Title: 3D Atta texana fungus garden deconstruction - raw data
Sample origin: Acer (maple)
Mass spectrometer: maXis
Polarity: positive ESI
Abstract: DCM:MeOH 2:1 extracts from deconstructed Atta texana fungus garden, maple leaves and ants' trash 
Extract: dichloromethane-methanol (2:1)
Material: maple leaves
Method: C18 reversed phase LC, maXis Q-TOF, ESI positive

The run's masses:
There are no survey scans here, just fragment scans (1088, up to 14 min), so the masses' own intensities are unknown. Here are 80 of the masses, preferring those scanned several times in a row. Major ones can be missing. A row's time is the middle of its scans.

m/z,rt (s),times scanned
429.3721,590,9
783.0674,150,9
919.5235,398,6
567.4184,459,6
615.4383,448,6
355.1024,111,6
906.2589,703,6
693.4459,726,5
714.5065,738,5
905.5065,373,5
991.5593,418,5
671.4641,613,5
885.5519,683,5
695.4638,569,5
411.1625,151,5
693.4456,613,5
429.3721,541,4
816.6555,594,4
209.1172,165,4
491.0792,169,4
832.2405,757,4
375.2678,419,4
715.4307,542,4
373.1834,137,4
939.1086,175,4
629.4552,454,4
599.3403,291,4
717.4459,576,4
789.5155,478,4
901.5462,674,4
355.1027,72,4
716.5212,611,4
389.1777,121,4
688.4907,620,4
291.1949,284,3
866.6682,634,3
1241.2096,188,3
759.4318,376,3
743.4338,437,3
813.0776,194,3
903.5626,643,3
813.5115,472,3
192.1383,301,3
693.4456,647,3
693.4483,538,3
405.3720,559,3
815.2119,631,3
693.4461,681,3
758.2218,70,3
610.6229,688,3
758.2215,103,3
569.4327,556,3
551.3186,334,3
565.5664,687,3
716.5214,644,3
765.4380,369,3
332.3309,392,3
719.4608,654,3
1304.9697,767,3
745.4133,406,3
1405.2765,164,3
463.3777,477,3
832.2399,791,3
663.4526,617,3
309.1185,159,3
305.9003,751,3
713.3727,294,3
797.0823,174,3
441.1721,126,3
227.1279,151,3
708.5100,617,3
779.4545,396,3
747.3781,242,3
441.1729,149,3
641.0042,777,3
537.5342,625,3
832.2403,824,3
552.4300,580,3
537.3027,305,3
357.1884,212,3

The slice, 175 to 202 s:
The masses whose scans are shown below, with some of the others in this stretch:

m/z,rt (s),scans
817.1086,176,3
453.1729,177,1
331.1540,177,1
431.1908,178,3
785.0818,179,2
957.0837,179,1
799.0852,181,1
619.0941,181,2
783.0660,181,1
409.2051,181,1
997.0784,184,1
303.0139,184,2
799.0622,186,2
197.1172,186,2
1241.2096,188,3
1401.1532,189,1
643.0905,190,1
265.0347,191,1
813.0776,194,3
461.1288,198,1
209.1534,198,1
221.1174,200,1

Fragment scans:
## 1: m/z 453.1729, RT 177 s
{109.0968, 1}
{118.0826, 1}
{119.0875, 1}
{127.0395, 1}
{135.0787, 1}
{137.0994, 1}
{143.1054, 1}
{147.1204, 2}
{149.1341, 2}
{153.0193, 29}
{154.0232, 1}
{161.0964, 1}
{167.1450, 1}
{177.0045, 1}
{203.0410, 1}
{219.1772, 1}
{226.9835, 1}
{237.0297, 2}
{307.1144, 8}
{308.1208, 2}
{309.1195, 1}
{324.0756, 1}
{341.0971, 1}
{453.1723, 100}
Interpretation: C20H30NaO10+; most likely C20H30O10 as [M+Na]+. No structure assigned. Estimated probability 0.92. Class: Organooxygen compounds. This ion alone may not settle the call.

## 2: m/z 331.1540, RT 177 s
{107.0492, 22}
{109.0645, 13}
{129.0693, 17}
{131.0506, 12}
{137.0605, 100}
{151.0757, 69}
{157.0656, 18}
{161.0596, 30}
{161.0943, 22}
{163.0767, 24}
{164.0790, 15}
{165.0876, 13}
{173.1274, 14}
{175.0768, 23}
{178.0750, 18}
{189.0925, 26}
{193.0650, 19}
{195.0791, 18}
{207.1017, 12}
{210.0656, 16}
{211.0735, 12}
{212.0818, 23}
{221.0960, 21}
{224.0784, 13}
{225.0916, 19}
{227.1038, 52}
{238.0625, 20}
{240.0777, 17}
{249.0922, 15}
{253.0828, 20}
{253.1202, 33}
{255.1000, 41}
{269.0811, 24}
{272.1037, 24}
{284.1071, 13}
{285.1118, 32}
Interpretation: Losses from the precursor: C2H6O to 285.1118. Peaks explained: 151.0757 C9H11O2+, 137.0605 C8H9O2+. C19H23O5+; most likely C19H22O5 as [M+H]+. No structure assigned.

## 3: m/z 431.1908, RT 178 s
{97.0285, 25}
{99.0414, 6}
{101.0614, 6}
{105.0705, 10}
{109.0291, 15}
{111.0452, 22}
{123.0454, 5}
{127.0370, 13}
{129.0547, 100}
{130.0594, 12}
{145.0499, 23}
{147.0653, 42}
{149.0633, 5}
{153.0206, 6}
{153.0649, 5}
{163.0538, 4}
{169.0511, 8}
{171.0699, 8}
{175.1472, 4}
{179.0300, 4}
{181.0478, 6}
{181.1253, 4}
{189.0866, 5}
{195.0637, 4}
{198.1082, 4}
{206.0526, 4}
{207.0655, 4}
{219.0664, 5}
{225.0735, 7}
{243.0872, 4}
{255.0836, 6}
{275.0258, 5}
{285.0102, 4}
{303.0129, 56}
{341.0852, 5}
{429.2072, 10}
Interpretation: Elutes with scan 1, and together they fit one molecule, C20H30O10, as [M+Na]+ there and [M+H]+ here. Without that clue: Low-mass fragments fit 109.0291 C6H5O2+, 105.0705 C8H9+, 97.0285 C5H5O2+. Formula: undetermined. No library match.

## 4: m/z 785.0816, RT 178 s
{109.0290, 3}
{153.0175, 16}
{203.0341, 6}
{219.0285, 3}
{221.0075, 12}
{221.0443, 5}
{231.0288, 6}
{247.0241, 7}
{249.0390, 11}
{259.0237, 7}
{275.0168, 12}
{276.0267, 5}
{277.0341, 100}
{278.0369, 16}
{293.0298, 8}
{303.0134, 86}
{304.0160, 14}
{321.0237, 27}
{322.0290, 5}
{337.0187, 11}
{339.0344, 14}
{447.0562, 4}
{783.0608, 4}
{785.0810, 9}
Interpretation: Assigned ions: 339.0344 C14H11O10+, 337.0187 C14H9O10+, 321.0237 C14H9O9+, 277.0341 C13H9O7+, 249.0390 C12H9O6+, 153.0175 C7H5O4+. C34H25O22+; most likely C34H24O22 as [M+H]+. No structure assigned. Estimated probability 0.75. Class: Tannins.

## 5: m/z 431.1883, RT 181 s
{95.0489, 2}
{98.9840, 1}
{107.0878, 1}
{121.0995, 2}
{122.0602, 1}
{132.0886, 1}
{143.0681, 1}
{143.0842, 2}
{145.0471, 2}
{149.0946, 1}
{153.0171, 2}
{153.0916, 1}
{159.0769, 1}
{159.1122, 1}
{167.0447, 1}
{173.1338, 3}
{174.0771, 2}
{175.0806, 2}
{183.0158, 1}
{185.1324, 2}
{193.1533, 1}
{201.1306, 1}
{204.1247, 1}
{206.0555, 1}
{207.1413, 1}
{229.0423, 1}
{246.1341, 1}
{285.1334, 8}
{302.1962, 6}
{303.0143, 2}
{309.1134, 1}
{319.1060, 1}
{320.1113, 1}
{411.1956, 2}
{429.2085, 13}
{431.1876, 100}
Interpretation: Comes out with scan 1, and the two masses fit one molecule, C20H30O10, as [M+Na]+ there and [M+H]+ here. From this scan alone: Low-mass fragments fit 159.0769 C6H11N2O3+, 153.0916 C9H13O2+, 122.0602 C7H8NO+. Formula: undetermined. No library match.

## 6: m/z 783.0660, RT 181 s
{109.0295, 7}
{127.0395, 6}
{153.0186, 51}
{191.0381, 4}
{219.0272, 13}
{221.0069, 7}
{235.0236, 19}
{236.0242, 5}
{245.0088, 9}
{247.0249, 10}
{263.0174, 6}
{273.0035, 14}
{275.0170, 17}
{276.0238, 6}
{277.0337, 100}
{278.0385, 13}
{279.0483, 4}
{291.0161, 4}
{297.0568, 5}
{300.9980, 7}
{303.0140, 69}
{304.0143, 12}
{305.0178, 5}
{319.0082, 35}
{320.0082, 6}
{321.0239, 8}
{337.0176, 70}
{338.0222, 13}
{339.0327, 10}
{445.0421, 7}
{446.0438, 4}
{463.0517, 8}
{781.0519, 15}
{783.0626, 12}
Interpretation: Peaks explained: 277.0337 C13H9O7+, 247.0249 C12H7O6+, 235.0236 C11H7O6+, 153.0186 C7H5O4+. C34H23O22+; most likely C34H22O22 as [M+H]+. No structure assigned. Estimated probability 0.82. Class: Tannins.

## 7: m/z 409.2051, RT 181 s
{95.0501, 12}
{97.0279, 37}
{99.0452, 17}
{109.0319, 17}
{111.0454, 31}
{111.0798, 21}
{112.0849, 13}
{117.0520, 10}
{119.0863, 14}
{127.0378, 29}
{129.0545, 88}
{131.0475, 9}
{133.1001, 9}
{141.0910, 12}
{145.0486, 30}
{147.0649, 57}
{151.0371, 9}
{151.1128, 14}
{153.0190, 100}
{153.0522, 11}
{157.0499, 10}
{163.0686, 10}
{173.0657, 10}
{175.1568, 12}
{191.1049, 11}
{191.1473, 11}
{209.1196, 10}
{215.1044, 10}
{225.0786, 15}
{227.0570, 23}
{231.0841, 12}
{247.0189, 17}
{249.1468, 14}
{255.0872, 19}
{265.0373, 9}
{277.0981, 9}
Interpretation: Tentative composition C18H33O10+. This scan alone may not settle the call. Estimated probability 0.79.

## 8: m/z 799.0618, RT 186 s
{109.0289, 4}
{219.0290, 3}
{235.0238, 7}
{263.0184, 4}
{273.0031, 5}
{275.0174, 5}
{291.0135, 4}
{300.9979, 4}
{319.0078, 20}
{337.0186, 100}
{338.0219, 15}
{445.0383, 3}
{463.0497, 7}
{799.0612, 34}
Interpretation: Fragments: 463.0497 C20H15O13+, 337.0186 C14H9O10+, 291.0135 C13H7O8+, 235.0238 C11H7O6+. C34H23O23+; most likely C34H22O23 as [M+H]+. No structure assigned. Estimated probability 0.86. Class: Tannins.

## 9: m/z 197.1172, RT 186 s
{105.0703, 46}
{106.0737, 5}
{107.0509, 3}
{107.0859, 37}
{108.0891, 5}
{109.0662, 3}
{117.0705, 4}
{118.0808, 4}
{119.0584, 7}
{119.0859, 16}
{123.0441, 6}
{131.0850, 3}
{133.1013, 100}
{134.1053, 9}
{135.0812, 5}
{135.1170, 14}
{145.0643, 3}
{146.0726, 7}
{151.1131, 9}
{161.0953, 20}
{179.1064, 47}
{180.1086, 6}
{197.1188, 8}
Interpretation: Losses from the precursor: H2O to 179.1064, CH2O2 + H2O to 133.1013. Assigned ions: 179.1064 C11H15O2+, 161.0953 C11H13O+, 133.1013 C10H13+, 119.0859 C9H11+, 107.0859 C8H11+, 105.0703 C8H9+. [M+H]+ of C11H16O3, probably Loliolide, CC1(C)CC(O)CC2(C)OC(=O)C=C12. Estimated probability 0.85.
Ranked candidates for C11H16O3 [M+H]+:
85% Loliolide, CC1(C)CC(O)CC2(C)OC(=O)C=C12
15% other

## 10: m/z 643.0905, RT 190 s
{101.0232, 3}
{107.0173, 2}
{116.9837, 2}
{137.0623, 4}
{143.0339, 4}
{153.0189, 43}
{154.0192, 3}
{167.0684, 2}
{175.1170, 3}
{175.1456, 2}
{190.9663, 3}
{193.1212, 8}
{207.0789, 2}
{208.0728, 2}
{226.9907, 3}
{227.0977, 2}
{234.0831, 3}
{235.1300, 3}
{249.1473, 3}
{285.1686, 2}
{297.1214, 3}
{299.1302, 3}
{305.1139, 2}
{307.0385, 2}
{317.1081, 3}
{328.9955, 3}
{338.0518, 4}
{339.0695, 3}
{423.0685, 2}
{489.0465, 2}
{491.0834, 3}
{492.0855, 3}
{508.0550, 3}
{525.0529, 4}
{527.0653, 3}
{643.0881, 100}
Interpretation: Assigned product ions: 525.0529 C21H17O16+, 491.0834 C22H19O13+, 153.0189 C7H5O4+, 143.0339 C6H7O4+. Tentative composition C27H24NaO17+. Estimated probability 0.59.

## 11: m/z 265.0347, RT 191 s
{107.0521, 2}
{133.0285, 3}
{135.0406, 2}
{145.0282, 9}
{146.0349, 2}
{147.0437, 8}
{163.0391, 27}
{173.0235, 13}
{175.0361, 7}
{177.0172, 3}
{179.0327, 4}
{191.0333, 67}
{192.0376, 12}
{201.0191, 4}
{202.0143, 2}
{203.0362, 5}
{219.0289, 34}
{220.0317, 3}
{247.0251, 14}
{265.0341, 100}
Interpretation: Fragment formulas: 219.0289 C11H7O5+, 191.0333 C10H7O4+. C12H9O7+; most likely C12H8O7 as [M+H]+. No structure assigned. Estimated probability 0.94.
Ranked candidates for C12H8O7 [M+H]+:
13% Purpurogallin-4-carboxylic acid, O=C(O)c1cc(O)c(=O)c2c(O)c(O)c(O)cc2c1
3% O=C1CC(O)c2c1oc(=O)c1cc(O)c(O)c(O)c21
84% other

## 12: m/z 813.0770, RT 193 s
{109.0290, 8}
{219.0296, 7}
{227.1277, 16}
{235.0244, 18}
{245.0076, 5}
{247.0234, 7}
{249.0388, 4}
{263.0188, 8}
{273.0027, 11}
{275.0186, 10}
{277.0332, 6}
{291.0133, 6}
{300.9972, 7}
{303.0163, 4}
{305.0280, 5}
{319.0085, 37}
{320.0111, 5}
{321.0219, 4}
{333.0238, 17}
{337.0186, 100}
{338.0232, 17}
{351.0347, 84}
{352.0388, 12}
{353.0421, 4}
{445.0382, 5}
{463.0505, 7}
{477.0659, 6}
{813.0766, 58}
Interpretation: Fragment formulas: 351.0347 C15H11O10+, 337.0186 C14H9O10+. Tentative composition C35H25O23+. Estimated probability 0.60.

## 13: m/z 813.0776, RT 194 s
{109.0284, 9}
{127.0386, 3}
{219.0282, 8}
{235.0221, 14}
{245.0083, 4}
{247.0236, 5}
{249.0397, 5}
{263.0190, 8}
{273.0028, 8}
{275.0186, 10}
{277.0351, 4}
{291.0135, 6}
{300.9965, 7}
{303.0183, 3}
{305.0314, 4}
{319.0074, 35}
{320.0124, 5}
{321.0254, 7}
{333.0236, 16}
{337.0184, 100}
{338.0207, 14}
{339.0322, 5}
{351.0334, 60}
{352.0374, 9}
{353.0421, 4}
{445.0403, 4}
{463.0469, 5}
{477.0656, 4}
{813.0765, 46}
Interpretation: Tentative composition C35H25O23+. Estimated probability 0.60.

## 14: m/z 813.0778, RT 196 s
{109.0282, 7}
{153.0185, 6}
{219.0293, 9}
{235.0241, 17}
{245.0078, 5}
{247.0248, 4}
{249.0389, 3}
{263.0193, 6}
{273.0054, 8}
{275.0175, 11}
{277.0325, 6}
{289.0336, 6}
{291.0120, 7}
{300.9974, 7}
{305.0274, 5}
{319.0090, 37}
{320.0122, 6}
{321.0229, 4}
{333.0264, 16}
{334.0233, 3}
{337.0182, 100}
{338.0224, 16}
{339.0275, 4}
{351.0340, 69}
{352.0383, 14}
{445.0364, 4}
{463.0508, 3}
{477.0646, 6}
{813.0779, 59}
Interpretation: Assigned product ions: 351.0340 C15H11O10+, 337.0182 C14H9O10+, 263.0193 C12H7O7+, 235.0241 C11H7O6+, 219.0293 C11H7O5+, 109.0282 C6H5O2+. Tentative composition C35H25O23+. Estimated probability 0.60.

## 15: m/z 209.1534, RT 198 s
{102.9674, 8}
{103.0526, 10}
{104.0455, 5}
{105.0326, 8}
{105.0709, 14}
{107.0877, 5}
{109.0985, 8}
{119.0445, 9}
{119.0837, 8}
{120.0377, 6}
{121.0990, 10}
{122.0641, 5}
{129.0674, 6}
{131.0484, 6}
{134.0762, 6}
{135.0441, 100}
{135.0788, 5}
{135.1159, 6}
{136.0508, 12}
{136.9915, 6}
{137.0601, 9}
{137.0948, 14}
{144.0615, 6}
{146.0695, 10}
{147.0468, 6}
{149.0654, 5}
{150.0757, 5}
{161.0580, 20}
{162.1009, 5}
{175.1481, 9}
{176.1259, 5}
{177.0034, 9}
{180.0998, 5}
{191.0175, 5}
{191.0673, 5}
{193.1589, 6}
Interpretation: Peaks explained: 137.0601 C8H9O2+, 105.0709 C8H9+. Tentative composition C13H21O2+. Much of the strong signal is not assigned to this ion.

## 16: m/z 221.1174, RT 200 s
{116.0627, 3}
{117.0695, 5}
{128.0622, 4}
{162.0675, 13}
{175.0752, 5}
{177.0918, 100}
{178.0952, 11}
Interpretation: Assigned product ions: 177.0918 C11H13O2+, 175.0752 C11H11O2+, 117.0695 C9H9+. The ion is C13H17O3+. Estimated probability 1.00.
Ranked candidates:
17% COc1cc(CCC=O)cc2c1OC(C)C2 as [M+H]+
6% 2-methoxy-6-(oxiran-2-ylmethyl)-4-prop-2-enylphenol, C=CCc1cc(CC2CO2)c(O)c(OC)c1 as [M+H]+
5% 3-(2-hydroxy-3-methoxy-5-prop-2-enylphenyl)propane-1,2-diol, C=CCc1cc(CC(O)CO)c(O)c(OC)c1 as [M+H-H2O]+
72% other

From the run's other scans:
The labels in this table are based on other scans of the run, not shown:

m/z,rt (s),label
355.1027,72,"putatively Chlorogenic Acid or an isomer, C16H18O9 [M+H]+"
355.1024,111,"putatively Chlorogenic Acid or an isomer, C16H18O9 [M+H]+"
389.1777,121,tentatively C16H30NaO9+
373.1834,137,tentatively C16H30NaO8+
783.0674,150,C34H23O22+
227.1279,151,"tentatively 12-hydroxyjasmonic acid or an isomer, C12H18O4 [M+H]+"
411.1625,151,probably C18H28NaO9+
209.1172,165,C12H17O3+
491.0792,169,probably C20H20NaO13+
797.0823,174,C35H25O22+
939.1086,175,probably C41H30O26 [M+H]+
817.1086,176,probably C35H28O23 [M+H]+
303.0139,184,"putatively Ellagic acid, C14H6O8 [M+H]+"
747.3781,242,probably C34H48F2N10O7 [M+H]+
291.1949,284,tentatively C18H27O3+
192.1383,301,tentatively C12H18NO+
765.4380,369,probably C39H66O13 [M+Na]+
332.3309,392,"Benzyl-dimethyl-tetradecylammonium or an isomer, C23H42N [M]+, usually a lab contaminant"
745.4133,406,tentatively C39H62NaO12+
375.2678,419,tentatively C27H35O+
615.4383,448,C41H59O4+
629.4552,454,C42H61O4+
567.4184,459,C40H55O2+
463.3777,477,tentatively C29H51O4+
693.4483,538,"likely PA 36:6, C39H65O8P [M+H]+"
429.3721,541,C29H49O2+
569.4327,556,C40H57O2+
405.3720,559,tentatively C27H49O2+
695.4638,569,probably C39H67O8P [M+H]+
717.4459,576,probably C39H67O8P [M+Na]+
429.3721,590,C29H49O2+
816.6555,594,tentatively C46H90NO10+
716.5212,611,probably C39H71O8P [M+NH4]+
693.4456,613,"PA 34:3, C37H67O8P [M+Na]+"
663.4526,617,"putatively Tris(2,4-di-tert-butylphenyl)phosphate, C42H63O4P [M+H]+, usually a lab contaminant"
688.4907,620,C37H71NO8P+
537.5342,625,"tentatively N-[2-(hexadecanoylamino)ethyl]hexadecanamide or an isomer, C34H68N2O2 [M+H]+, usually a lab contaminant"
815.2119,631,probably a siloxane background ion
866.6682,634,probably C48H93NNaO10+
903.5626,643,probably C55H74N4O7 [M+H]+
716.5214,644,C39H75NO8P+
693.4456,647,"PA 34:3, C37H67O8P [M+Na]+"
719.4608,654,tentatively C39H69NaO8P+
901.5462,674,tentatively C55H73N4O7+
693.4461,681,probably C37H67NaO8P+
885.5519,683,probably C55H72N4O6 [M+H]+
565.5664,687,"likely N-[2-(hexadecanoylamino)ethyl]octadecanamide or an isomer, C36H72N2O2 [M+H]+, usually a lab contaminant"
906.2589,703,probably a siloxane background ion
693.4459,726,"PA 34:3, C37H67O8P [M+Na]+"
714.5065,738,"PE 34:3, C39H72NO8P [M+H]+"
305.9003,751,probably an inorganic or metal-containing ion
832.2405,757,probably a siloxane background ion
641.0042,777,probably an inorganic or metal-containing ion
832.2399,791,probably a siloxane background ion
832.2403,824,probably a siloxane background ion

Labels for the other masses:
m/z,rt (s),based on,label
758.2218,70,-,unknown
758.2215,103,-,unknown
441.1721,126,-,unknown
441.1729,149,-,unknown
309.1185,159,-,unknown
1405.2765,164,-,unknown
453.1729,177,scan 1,probably C20H30O10 [M+Na]+
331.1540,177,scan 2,probably C19H22O5 [M+H]+
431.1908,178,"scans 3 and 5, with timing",probably [M+H]+ of the molecule that gives 453.1729 (C20H30O10)
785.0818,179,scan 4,probably C34H24O22 [M+H]+
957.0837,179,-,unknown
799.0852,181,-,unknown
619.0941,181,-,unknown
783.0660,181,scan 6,probably C34H22O22 [M+H]+
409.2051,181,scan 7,tentatively C18H33O10+
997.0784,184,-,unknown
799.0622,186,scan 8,probably C34H22O23 [M+H]+
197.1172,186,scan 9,"likely Loliolide, C11H16O3 [M+H]+"
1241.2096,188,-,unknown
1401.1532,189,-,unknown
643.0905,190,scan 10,tentatively C27H24NaO17+
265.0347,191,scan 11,probably C12H8O7 [M+H]+
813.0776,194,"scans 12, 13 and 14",tentatively C35H25O23+
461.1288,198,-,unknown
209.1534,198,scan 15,tentatively C13H21O2+ (the spectrum may be mixed)
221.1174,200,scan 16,C13H17O3+
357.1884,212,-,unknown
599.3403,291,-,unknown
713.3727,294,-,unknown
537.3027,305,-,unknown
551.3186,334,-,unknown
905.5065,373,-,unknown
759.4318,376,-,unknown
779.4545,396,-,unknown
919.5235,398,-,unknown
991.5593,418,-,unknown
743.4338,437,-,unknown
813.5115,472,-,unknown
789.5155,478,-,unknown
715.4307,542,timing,probably [M+Na]+ of the molecule that gives 693.4483 (likely PA 36:6)
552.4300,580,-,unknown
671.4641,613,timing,probably [M+H]+ of the molecule that gives 693.4456 (PA 34:3)
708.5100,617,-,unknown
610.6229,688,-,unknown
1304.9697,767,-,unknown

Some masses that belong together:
- At 177 s, 2 masses probably come from one molecule, C20H30O10: 453.1729 [M+Na]+ and 431.1908 [M+H]+.
- At 538 s, 2 masses probably come from one molecule, likely PA 36:6 (C39H65O8P): 693.4483 [M+H]+ and 715.4307 [M+Na]+.
- At 613 s, 2 masses probably come from one molecule, PA 34:3 (C37H67O8P): 693.4456 [M+Na]+ and 671.4641 [M+H]+.